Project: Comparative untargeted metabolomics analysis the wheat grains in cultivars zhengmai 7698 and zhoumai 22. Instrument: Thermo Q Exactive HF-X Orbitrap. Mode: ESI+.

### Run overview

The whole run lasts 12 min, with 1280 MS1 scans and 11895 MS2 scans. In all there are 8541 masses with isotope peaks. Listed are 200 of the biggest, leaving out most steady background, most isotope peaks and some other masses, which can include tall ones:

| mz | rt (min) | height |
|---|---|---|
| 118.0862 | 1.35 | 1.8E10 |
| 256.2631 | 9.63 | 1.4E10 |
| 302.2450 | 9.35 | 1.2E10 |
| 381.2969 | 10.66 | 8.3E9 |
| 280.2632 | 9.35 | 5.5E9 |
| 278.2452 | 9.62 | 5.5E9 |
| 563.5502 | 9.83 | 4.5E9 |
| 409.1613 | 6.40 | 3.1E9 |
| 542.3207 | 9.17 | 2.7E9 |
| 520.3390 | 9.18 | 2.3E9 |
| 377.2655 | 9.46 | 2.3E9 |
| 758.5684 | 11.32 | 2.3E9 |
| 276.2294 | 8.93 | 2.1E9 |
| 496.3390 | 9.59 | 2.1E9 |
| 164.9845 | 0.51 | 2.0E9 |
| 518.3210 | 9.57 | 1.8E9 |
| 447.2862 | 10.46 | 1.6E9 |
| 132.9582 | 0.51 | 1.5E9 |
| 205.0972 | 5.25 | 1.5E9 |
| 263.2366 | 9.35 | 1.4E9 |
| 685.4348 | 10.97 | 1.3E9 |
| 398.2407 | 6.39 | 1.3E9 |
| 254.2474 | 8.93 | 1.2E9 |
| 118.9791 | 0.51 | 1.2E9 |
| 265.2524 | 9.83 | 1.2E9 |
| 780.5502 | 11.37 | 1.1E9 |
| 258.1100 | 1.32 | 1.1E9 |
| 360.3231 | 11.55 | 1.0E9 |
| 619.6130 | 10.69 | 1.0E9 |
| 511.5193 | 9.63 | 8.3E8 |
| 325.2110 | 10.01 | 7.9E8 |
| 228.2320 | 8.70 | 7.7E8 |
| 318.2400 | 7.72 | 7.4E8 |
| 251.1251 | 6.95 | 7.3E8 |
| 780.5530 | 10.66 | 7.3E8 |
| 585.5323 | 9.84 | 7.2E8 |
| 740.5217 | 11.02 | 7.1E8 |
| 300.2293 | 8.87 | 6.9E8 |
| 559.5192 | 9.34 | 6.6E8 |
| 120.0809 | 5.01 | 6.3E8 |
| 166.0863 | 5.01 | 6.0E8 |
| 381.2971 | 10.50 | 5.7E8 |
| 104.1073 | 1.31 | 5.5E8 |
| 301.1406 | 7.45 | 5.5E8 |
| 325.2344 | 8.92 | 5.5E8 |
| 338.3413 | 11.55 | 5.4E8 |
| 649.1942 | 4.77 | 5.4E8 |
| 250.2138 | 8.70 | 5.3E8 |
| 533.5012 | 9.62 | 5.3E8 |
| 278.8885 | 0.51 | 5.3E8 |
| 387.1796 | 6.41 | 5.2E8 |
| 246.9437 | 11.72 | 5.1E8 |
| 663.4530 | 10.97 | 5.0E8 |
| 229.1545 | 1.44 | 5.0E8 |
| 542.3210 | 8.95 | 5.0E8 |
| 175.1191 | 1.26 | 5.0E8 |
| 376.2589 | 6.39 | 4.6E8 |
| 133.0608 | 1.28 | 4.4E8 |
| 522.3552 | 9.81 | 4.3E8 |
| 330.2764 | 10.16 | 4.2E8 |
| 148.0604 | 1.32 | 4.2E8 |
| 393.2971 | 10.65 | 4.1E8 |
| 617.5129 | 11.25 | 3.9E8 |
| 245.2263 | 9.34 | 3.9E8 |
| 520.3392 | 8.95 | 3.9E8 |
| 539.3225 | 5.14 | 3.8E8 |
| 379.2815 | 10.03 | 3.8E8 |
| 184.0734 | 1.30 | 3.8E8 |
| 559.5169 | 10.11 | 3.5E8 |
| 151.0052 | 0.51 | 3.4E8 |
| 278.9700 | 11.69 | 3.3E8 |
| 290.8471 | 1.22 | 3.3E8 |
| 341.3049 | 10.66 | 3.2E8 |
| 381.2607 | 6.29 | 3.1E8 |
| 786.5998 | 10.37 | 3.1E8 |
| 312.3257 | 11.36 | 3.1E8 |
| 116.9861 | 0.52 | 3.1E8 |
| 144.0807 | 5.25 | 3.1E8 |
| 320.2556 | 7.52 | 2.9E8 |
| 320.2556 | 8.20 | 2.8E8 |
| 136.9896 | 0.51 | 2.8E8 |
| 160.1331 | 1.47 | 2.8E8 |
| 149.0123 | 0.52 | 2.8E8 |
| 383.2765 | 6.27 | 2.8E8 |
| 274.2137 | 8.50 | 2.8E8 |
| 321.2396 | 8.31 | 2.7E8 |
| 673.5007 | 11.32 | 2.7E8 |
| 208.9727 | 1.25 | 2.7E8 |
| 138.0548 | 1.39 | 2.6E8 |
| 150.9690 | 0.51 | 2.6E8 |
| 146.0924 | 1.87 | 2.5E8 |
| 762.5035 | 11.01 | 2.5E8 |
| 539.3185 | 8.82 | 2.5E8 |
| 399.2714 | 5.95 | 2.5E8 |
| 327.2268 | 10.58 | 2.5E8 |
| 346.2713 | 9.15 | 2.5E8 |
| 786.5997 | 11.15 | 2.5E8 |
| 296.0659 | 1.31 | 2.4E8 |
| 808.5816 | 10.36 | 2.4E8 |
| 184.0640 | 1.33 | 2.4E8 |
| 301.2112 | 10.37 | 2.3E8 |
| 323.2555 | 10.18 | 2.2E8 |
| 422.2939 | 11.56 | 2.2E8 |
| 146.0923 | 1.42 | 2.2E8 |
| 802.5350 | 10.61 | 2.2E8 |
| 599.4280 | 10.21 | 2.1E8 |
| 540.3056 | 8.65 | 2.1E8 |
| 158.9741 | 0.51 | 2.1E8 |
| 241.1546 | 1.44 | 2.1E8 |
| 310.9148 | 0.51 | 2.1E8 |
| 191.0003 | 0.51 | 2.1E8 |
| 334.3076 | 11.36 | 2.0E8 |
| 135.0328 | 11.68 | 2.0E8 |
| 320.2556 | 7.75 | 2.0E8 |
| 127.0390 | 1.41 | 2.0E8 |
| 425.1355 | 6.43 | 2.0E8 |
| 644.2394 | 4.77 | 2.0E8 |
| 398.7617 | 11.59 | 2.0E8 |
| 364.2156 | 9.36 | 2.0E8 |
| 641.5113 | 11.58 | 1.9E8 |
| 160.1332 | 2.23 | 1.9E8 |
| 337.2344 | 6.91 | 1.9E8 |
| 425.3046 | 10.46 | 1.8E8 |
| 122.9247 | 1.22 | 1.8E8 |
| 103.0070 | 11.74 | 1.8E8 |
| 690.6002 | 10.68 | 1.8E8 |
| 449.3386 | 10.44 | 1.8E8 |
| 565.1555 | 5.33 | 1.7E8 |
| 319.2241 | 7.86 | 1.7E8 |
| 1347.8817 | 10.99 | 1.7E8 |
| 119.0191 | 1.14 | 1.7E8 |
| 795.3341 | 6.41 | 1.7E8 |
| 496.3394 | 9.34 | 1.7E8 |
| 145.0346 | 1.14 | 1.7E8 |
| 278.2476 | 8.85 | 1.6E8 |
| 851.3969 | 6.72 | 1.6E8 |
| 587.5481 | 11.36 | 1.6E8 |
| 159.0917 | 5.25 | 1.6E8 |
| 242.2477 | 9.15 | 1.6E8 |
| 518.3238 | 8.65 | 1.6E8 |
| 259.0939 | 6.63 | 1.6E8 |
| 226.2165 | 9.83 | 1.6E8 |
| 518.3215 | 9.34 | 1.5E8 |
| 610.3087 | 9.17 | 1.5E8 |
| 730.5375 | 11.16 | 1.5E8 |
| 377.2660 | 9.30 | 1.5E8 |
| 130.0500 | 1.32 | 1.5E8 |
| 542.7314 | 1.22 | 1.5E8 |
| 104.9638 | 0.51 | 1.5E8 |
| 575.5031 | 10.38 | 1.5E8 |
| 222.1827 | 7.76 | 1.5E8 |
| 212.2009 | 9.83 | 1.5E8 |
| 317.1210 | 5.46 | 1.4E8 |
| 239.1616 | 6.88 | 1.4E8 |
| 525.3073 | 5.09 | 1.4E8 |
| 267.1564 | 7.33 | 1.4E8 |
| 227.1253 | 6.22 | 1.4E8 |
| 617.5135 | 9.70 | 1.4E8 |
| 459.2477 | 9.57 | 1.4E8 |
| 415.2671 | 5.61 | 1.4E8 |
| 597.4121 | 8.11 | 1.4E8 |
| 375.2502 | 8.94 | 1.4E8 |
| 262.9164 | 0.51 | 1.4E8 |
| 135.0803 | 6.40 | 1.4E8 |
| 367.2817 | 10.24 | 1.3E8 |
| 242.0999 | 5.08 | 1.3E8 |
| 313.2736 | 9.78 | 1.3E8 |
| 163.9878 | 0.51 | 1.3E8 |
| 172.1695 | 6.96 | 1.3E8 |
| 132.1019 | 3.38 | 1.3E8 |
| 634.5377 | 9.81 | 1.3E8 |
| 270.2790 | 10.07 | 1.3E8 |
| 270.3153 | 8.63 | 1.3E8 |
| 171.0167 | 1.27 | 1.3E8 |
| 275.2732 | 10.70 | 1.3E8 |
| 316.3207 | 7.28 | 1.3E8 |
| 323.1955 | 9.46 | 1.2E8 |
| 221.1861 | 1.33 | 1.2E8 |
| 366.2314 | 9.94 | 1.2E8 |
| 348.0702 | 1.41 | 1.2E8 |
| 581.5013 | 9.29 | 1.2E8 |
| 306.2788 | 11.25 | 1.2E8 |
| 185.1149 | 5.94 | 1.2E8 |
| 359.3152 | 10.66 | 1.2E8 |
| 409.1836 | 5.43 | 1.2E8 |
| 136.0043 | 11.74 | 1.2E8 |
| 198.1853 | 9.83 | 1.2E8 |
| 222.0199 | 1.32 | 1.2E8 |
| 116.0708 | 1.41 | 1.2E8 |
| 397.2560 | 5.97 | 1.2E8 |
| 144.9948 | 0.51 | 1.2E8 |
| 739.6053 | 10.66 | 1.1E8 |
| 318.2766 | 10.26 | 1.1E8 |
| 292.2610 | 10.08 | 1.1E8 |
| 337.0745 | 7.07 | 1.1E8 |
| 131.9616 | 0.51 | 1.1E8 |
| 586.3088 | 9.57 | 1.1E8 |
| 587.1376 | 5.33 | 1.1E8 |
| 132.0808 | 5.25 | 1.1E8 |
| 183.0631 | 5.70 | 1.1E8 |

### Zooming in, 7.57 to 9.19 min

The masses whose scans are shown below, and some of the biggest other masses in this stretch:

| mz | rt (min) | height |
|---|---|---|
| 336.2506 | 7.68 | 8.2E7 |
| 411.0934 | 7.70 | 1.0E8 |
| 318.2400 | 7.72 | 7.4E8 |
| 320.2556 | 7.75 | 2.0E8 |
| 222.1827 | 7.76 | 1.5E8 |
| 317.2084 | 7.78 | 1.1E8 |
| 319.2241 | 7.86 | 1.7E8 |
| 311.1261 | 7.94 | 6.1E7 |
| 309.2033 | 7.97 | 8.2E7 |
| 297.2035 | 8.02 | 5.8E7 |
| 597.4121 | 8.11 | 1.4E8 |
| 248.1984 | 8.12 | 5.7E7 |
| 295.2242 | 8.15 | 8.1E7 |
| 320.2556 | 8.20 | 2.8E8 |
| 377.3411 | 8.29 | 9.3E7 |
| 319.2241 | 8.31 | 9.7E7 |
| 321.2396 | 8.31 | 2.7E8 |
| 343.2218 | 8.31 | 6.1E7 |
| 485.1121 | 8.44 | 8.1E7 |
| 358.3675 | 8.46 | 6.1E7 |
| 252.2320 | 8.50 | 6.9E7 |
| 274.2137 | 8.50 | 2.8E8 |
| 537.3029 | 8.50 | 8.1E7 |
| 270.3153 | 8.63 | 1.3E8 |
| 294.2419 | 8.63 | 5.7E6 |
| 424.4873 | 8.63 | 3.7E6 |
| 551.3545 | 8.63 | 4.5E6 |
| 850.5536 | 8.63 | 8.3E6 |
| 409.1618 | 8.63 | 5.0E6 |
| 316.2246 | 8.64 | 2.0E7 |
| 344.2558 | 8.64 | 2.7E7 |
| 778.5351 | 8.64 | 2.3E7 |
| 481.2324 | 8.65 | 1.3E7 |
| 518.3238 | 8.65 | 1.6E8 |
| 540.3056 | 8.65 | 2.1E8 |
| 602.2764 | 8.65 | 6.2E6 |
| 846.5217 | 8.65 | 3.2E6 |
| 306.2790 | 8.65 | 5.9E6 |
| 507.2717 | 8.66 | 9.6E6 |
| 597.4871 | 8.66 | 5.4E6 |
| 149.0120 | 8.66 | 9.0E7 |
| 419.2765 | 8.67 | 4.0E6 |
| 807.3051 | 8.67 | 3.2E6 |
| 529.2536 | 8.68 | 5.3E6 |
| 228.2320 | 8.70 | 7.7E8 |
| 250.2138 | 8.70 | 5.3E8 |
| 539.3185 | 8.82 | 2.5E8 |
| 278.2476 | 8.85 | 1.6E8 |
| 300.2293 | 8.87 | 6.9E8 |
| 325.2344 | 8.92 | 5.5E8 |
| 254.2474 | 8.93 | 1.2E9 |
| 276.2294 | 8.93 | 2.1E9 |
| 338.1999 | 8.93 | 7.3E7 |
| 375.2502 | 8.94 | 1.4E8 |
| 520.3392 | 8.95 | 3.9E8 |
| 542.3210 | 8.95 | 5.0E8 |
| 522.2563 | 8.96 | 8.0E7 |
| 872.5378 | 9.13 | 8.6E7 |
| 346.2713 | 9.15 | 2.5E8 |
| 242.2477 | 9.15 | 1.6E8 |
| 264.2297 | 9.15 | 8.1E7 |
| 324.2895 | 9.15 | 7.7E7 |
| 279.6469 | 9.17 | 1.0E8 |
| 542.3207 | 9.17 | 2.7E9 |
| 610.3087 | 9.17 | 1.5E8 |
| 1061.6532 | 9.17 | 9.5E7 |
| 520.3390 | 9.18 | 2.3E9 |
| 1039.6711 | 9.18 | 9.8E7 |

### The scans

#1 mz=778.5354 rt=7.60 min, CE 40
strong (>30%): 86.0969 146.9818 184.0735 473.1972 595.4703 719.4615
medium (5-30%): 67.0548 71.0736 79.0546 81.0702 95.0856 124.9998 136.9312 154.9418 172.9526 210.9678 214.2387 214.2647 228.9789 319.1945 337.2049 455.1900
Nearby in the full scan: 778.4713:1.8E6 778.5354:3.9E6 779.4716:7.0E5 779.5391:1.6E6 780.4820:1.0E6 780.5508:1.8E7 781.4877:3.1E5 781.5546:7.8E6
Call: The ion is C42H78NNaO8P+.
Peak assignments: 67.0548 = C5H7+; 79.0546 = C6H7+; 81.0702 = C6H9+; 86.0969 = C5H12N+; 95.0856 = C7H11+; 146.9818 = C2H5NaO4P+; 319.1945 = C22H25NO+•; 719.4615 = C39H69NaO8P+ (C3H9N lost)

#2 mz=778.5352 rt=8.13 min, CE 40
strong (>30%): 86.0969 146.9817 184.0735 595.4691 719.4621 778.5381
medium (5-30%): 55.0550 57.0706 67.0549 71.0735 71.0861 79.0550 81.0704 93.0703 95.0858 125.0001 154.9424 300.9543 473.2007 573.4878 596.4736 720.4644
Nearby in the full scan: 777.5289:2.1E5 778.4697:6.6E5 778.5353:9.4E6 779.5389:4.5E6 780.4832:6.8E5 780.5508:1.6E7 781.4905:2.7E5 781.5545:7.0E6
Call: Likely formula C42H78NO8P ([M+Na]+, ion C42H78NNaO8P+).
Peak assignments: 55.0550 = C4H7+; 57.0706 = C4H9+; 67.0549 = C5H7+; 71.0861 = C5H11+; 79.0550 = C6H7+; 81.0704 = C6H9+; 86.0969 = C5H12N+; 93.0703 = C7H9+; 95.0858 = C7H11+; 146.9817 = C2H5NaO4P+; 719.4621 = C39H69NaO8P+ (C3H9N lost); 778.5381 = C42H78NNaO8P+ (precursor)

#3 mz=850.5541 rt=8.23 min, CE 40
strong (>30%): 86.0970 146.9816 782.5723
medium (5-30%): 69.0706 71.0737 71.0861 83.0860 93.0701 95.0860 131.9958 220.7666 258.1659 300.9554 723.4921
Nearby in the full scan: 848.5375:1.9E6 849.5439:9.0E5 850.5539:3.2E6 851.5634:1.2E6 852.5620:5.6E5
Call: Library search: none. No confident formula. By mass alone: 95.0860 C7H11+, 93.0701 C7H9+, 86.0970 C5H12N+, 83.0860 C6H11+, 71.0861 C5H11+, 69.0706 C5H9+. Commonly read as 86.0970 (leucine or isoleucine immonium), though other structures fit.

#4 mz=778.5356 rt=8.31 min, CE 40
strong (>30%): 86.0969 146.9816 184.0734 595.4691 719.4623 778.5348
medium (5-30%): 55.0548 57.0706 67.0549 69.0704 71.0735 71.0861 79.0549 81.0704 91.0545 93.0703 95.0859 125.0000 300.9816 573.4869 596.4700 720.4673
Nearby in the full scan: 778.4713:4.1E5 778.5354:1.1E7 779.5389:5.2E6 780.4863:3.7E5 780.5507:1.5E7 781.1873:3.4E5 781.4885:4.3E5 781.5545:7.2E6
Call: The ion is C42H78NNaO8P+.
Peak assignments: 55.0548 = C4H7+; 57.0706 = C4H9+; 67.0549 = C5H7+; 69.0704 = C5H9+; 71.0861 = C5H11+; 79.0549 = C6H7+; 81.0704 = C6H9+; 86.0969 = C5H12N+; 91.0545 = C7H7+; 93.0703 = C7H9+; 95.0859 = C7H11+; 146.9816 = C2H5NaO4P+; 719.4623 = C39H69NaO8P+ (C3H9N lost); 778.5348 = C42H78NNaO8P+ (precursor)

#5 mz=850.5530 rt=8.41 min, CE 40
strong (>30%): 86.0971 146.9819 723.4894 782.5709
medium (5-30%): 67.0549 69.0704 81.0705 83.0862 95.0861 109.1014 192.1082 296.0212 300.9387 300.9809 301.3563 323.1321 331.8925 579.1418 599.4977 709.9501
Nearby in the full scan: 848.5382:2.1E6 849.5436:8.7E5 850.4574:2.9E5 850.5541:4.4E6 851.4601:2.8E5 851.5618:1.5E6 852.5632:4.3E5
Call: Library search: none. No confident formula. By mass alone: 109.1014 C8H13+, 95.0861 C7H11+, 86.0971 C5H12N+, 83.0862 C6H11+, 81.0705 C6H9+, 69.0704 C5H9+, 67.0549 C5H7+. Commonly read as 86.0971 (leucine or isoleucine immonium), though other structures fit.

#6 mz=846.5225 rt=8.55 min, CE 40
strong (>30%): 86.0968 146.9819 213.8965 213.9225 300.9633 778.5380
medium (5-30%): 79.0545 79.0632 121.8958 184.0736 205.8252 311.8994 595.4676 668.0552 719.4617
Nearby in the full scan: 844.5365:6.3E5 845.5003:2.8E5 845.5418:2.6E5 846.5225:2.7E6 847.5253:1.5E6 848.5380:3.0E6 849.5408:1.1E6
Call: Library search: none. No confident formula. By mass alone: 86.0968 C5H12N+, 79.0545 C6H7+.

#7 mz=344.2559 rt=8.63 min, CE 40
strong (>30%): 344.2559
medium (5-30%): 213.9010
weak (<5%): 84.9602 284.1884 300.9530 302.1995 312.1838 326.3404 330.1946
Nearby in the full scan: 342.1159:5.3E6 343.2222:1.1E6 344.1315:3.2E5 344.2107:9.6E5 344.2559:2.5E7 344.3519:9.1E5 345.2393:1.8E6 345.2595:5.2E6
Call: The ion is C20H35NNaO2+. This ion alone may not settle the call.

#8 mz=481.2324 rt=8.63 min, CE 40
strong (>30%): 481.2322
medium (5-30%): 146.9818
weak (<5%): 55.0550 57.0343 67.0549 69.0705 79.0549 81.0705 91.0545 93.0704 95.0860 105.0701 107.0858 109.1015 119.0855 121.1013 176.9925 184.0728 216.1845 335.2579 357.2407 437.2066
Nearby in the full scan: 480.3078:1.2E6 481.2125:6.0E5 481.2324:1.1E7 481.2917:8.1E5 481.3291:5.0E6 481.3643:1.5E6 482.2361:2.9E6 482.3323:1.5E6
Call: Ion formula probably C23H39NaO7P+.
Chance of each structure for C23H39O7P [M+Na]+: CCC=CCC=CCC=CCCCCCCCC(=O)OCC(O)COP1(=O)OCCO1 (in silico) (10%); other (90%)
Peak assignments: 55.0550 = C4H7+; 57.0343 = C3H5O+; 67.0549 = C5H7+; 69.0705 = C5H9+; 79.0549 = C6H7+; 81.0705 = C6H9+; 91.0545 = C7H7+; 93.0704 = C7H9+; 95.0860 = C7H11+; 105.0701 = C8H9+; 107.0858 = C8H11+; 109.1015 = C8H13+; 119.0855 = C9H11+; 121.1013 = C9H13+; 146.9818 = C2H5NaO4P+; 176.9925 = C3H7NaO5P+; 357.2407 = C21H34NaO3+ (C2H5O4P lost); 437.2066 = C21H35NaO6P+ (C2H4O lost); 481.2322 = C23H39NaO7P+ (precursor)

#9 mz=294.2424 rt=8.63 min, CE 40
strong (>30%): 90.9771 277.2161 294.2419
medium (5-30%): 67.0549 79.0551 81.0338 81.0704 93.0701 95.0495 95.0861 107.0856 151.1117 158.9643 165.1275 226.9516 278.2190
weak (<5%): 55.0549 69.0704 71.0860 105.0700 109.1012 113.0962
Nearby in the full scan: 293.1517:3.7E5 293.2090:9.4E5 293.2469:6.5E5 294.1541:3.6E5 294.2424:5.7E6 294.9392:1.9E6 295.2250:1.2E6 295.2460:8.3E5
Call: Ion formula probably C18H32NO2+.
Peak assignments: 55.0549 = C4H7+; 67.0549 = C5H7+; 69.0704 = C5H9+; 71.0860 = C5H11+; 79.0551 = C6H7+; 81.0338 = C5H5O+; 81.0704 = C6H9+; 93.0701 = C7H9+; 95.0495 = C6H7O+ (C12H25NO lost); 95.0861 = C7H11+ (C11H21NO2 lost); 105.0700 = C8H9+ (C10H23NO2 lost); 107.0856 = C8H11+ (C10H21NO2 lost); 109.1012 = C8H13+ (C10H19NO2 lost); 113.0962 = C7H13O+ (C11H19NO lost); 151.1117 = C10H15O+ (C8H17NO lost); 165.1275 = C11H17O+ (C7H15NO lost); 277.2161 = C18H29O2+ (NH3 lost); 294.2419 = C18H32NO2+ (precursor)

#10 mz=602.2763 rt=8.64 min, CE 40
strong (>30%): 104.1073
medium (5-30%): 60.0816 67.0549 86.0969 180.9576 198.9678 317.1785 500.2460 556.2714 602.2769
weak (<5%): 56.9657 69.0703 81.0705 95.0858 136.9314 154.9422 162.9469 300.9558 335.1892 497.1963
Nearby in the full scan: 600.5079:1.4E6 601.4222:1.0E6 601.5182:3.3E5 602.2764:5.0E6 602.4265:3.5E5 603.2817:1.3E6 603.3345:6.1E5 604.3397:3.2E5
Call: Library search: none. No confident formula. Precursor loses CH2O2 to 556.2714. By mass alone: 104.1073 C5H14NO+, 86.0969 C5H12N+, 67.0549 C5H7+, 60.0816 C3H10N+. Commonly read as 104.1073 (choline), though other structures fit.

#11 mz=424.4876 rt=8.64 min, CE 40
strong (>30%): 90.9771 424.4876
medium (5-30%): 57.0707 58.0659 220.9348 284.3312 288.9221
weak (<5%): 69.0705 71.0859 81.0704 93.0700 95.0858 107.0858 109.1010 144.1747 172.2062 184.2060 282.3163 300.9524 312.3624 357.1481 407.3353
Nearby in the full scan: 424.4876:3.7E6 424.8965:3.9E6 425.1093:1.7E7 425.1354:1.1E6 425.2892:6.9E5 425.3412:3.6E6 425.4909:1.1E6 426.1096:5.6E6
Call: Likely formula C29H62N ([M]+, ion C29H62N+). The spectrum may be mixed.

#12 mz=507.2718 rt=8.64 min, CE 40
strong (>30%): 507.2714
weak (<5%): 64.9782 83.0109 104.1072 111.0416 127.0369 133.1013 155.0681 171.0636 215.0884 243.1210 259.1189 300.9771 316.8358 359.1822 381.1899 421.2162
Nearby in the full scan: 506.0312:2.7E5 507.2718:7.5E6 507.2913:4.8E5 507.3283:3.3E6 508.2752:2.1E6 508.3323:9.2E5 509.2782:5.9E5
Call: The ion is C24H44O9P+. This ion alone may not settle the call.

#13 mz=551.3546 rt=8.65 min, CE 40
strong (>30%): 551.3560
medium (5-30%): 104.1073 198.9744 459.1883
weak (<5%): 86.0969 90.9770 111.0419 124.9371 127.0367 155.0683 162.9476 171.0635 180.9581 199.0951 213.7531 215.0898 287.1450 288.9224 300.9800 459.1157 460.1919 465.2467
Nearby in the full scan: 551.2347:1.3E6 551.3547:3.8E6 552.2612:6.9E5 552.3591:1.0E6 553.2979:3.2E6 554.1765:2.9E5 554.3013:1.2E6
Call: Ion formula probably C29H52NaO8+.

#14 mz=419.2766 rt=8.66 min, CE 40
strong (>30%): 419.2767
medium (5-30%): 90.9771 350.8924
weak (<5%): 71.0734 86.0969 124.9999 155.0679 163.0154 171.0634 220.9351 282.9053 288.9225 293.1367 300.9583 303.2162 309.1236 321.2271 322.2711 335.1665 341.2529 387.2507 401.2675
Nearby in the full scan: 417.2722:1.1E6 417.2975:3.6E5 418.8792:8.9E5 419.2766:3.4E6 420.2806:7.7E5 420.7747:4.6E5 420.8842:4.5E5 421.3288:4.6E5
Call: Ion formula probably C22H38N2NaO4+. What was isolated is the M+2 isotope of that ion.

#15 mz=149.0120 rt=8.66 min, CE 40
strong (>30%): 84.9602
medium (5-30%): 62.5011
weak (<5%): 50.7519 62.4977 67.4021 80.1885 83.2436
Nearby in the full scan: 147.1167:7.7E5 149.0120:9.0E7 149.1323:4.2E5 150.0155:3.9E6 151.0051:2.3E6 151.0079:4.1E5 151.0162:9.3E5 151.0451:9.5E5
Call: Likely calcium adduct ion: CaC3H9O4+. A better scan would help confirm this.

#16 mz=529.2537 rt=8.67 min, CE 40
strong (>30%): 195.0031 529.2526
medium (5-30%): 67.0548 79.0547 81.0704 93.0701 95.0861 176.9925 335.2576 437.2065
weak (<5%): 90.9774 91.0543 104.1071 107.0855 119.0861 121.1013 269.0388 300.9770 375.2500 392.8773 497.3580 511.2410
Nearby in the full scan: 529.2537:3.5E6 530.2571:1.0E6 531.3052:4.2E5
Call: Likely the lipid LPG 18:3 (C24H43O9P, [M+Na]+).
Peak assignments: 67.0548 = C5H7+; 79.0547 = C6H7+; 81.0704 = C6H9+; 91.0543 = C7H7+; 93.0701 = C7H9+; 95.0861 = C7H11+; 107.0855 = C8H11+; 119.0861 = C9H11+; 121.1013 = C9H13+; 176.9925 = C3H7NaO5P+; 195.0031 = C3H9NaO6P+; 375.2500 = C21H36NaO4+ (C3H7O5P lost); 437.2065 = C21H35NaO6P+ (C3H8O3 lost); 529.2526 = C24H43NaO9P+ (precursor)

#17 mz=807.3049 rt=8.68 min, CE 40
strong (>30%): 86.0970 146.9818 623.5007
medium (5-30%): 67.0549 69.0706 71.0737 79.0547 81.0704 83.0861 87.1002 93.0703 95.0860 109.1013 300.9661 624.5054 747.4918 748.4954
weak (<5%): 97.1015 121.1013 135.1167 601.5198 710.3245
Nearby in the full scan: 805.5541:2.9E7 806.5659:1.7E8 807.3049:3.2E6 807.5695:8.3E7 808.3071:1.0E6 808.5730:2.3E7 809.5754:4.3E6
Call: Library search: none. No confident formula. By mass alone: 109.1013 C8H13+, 95.0860 C7H11+, 93.0703 C7H9+, 86.0970 C5H12N+, 83.0861 C6H11+, 81.0704 C6H9+, 79.0547 C6H7+, 69.0706 C5H9+, 67.0549 C5H7+. Commonly read as 86.0970 (leucine or isoleucine immonium), though other structures fit. The spectrum may be mixed.

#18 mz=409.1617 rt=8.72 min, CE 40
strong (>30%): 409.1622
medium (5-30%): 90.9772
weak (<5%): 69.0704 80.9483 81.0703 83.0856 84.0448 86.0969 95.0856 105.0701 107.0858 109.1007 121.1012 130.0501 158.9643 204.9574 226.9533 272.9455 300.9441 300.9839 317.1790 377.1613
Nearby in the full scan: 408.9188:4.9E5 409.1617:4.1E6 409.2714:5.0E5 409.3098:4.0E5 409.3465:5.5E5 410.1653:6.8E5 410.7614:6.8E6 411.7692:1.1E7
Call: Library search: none. No confident formula. By mass alone: 130.0501 C5H8NO3+, 121.1012 C9H13+, 109.1007 C8H13+, 107.0858 C8H11+, 105.0701 C8H9+, 95.0856 C7H11+, 86.0969 C5H12N+, 84.0448 C4H6NO+, 83.0856 C6H11+, 81.0703 C6H9+, 69.0704 C5H9+. Commonly read as 86.0969 (leucine or isoleucine immonium), though other structures fit.

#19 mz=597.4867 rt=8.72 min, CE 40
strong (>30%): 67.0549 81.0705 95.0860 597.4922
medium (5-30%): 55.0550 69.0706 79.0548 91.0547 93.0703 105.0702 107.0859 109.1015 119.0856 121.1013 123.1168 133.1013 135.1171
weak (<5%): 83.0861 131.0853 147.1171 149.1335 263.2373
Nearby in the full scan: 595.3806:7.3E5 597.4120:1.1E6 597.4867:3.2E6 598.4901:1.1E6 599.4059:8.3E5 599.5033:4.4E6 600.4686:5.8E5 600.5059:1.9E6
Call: Ion formula probably C39H65O4+.
Peak assignments: 55.0550 = C4H7+; 67.0549 = C5H7+; 69.0706 = C5H9+; 79.0548 = C6H7+; 81.0705 = C6H9+; 83.0861 = C6H11+; 91.0547 = C7H7+; 93.0703 = C7H9+; 95.0860 = C7H11+; 105.0702 = C8H9+; 107.0859 = C8H11+; 109.1015 = C8H13+; 119.0856 = C9H11+; 121.1013 = C9H13+; 123.1168 = C9H15+; 131.0853 = C10H11+; 133.1013 = C10H13+; 135.1171 = C10H15+; 147.1171 = C11H15+; 149.1335 = C11H17+; 263.2373 = C18H31O+; 597.4922 = C39H65O4+ (precursor)

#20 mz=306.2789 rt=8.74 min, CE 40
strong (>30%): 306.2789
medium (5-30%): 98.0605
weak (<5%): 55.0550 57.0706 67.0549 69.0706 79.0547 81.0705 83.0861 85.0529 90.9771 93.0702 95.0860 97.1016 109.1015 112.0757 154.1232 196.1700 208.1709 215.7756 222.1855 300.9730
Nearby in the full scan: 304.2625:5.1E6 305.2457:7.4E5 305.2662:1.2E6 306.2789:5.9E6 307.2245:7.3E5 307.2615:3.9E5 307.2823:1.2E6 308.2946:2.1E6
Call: Likely formula C20H35NO ([M+H]+, ion C20H36NO+).
Peak assignments: 55.0550 = C4H7+; 57.0706 = C4H9+; 67.0549 = C5H7+; 69.0706 = C5H9+; 79.0547 = C6H7+; 81.0705 = C6H9+; 83.0861 = C6H11+; 93.0702 = C7H9+; 95.0860 = C7H11+; 97.1016 = C7H13+; 98.0605 = C5H8NO+; 109.1015 = C8H13+ (C12H23NO lost); 112.0757 = C6H10NO+ (C14H26 lost); 154.1232 = C9H16NO+ (C11H20 lost); 196.1700 = C12H22NO+ (C8H14 lost); 208.1709 = C13H22NO+ (C7H14 lost); 222.1855 = C14H24NO+ (C6H12 lost); 306.2789 = C20H36NO+ (precursor)

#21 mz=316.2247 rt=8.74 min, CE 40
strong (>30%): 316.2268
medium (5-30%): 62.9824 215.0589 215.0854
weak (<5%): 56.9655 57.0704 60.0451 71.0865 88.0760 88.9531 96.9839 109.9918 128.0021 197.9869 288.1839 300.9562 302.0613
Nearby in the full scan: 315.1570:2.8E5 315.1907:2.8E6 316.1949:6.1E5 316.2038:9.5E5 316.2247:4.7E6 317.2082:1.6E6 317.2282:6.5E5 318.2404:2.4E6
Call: The ion is C18H31NNaO2+. This ion alone may not settle the call.

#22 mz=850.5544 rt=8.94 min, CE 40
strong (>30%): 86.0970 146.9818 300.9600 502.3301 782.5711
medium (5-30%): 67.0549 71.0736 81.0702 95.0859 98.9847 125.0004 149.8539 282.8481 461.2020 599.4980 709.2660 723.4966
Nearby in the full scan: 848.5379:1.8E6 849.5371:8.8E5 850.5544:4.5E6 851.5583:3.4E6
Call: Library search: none. No confident formula. By mass alone: 95.0859 C7H11+, 86.0970 C5H12N+, 81.0702 C6H9+, 67.0549 C5H7+. Commonly read as 86.0970 (leucine or isoleucine immonium), though other structures fit.

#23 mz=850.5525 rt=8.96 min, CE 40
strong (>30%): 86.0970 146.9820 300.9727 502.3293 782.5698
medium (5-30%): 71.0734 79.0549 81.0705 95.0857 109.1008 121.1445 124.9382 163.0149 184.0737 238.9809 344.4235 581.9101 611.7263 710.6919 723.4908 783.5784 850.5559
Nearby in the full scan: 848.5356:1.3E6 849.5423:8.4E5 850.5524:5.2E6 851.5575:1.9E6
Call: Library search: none. No confident formula. By mass alone: 109.1008 C8H13+, 95.0857 C7H11+, 86.0970 C5H12N+, 81.0705 C6H9+, 79.0549 C6H7+.

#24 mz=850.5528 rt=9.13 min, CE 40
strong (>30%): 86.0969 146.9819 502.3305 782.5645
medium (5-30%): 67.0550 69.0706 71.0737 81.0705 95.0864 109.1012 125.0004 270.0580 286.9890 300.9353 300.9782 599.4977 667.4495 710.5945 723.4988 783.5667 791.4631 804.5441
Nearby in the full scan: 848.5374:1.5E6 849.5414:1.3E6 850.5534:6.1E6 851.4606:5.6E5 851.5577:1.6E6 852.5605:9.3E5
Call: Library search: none. No confident formula. By mass alone: 109.1012 C8H13+, 95.0864 C7H11+, 86.0969 C5H12N+, 81.0705 C6H9+, 69.0706 C5H9+, 67.0550 C5H7+. Commonly read as 86.0969 (leucine or isoleucine immonium), though other structures fit.

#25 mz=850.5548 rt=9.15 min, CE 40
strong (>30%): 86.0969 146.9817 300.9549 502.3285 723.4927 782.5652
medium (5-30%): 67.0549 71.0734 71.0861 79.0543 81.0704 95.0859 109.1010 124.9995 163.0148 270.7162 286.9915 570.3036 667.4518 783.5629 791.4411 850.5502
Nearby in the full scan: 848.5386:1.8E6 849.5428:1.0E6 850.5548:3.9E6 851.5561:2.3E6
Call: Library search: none. No confident formula. By mass alone: 109.1010 C8H13+, 95.0859 C7H11+, 86.0969 C5H12N+, 81.0704 C6H9+, 79.0543 C6H7+, 71.0861 C5H11+, 67.0549 C5H7+. Commonly read as 86.0969 (leucine or isoleucine immonium), though other structures fit.

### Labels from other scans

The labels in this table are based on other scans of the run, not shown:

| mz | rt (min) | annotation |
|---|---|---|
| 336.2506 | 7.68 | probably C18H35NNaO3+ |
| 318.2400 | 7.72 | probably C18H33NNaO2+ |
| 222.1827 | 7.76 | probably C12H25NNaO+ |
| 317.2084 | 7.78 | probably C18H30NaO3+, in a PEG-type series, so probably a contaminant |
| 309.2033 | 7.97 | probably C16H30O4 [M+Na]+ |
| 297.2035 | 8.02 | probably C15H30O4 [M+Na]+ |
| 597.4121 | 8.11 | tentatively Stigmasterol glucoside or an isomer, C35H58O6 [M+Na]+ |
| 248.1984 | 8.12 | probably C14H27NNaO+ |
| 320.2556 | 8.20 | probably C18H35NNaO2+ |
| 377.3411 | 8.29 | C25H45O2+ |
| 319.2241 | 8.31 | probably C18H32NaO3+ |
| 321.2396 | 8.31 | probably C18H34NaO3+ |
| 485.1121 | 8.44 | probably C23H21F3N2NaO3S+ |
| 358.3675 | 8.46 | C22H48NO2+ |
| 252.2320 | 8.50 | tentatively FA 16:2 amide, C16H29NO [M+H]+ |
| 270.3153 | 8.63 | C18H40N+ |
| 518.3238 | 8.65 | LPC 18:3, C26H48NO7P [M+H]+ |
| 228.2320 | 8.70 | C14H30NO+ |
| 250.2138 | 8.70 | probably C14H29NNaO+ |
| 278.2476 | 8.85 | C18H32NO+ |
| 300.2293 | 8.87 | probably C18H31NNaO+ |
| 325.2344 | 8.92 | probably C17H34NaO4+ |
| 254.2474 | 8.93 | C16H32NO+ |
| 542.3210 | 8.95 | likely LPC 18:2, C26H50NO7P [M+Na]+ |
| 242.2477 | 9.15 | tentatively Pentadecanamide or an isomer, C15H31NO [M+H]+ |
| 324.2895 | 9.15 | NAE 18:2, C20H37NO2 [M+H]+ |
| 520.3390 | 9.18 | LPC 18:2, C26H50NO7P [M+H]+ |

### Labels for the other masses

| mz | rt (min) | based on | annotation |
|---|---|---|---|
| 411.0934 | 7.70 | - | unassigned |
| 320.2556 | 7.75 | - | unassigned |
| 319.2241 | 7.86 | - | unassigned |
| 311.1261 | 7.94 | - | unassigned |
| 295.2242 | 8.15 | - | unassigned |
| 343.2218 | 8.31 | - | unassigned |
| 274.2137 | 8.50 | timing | probably [M+Na]+ of the molecule that gives 252.2320 (tentatively FA 16:2 amide) |
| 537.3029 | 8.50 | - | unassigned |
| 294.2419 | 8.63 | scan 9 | tentatively C18H32NO2+ |
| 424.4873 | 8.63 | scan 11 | probably C29H62N [M]+ (the spectrum may be mixed) |
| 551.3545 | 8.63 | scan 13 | tentatively C29H52NaO8+ |
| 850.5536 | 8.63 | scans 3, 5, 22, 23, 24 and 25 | unassigned |
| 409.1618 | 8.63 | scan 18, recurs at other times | unassigned (perhaps background, or a peak's tail) |
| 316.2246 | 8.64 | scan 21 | probably C18H31NNaO2+ |
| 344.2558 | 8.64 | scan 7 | probably C20H35NNaO2+ |
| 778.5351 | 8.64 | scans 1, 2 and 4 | probably C42H78NO8P [M+Na]+ |
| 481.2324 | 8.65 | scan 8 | tentatively C23H39NaO7P+ |
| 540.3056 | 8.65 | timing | probably [M+Na]+ of the molecule that gives 518.3238 (LPC 18:3) |
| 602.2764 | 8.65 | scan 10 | unassigned |
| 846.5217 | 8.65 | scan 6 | unassigned |
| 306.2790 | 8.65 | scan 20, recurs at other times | probably C20H35NO [M+H]+ (perhaps background, or a peak's tail) |
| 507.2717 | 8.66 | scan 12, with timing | probably [M+H]+ of the molecule that gives 529.2536 (likely LPG 18:3) |
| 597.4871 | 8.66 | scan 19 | tentatively C39H65O4+ |
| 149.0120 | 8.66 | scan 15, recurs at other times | probably a calcium adduct ion (perhaps background, or a peak's tail) |
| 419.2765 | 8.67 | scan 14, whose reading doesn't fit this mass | unassigned |
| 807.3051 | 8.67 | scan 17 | unassigned |
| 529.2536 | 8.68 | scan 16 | likely LPG 18:3, C24H43O9P [M+Na]+ |
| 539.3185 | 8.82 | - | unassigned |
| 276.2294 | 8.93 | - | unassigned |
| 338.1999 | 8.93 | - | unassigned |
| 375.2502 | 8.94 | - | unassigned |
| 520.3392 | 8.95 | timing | probably [M+H]+ of the molecule that gives 542.3210 (likely LPC 18:2) |
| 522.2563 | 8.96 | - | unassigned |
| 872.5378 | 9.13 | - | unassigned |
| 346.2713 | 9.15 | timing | probably [M+Na]+ of the molecule that gives 324.2895 (NAE 18:2) |
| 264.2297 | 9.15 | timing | probably [M+Na]+ of the molecule that gives 242.2477 (tentatively Pentadecanamide or an isomer) |
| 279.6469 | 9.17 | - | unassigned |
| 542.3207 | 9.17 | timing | probably [M+Na]+ of the molecule that gives 520.3390 (LPC 18:2) |
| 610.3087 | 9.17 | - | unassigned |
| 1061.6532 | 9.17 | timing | probably [2M+Na]+ of the molecule that gives 520.3390 (LPC 18:2) |
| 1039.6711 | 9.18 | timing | probably [2M+H]+ of the molecule that gives 520.3390 (LPC 18:2) |

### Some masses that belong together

- At 8.50 min, 2 masses probably come from one molecule, tentatively FA 16:2 amide (C16H29NO): 252.2320 [M+H]+ and 274.2137 [M+Na]+.
- At 8.65 min, 2 masses probably come from one molecule, LPC 18:3 (C26H48NO7P): 518.3238 [M+H]+ and 540.3056 [M+Na]+.
- At 8.68 min, 2 masses probably come from one molecule, likely LPG 18:3 (C24H43O9P): 529.2536 [M+Na]+ and 507.2717 [M+H]+.
- At 8.95 min, 2 masses probably come from one molecule, likely LPC 18:2 (C26H50NO7P): 542.3210 [M+Na]+ and 520.3392 [M+H]+.
- At 9.15 min, 2 masses probably come from one molecule, NAE 18:2 (C20H37NO2): 324.2895 [M+H]+ and 346.2713 [M+Na]+.
- At 9.15 min, 2 masses probably come from one molecule, tentatively Pentadecanamide or an isomer (C15H31NO): 242.2477 [M+H]+ and 264.2297 [M+Na]+.
- At 9.18 min, 4 masses probably come from one molecule, LPC 18:2 (C26H50NO7P): 520.3390 [M+H]+, 542.3207 [M+Na]+, 1039.6711 [2M+H]+ and 1061.6532 [2M+Na]+.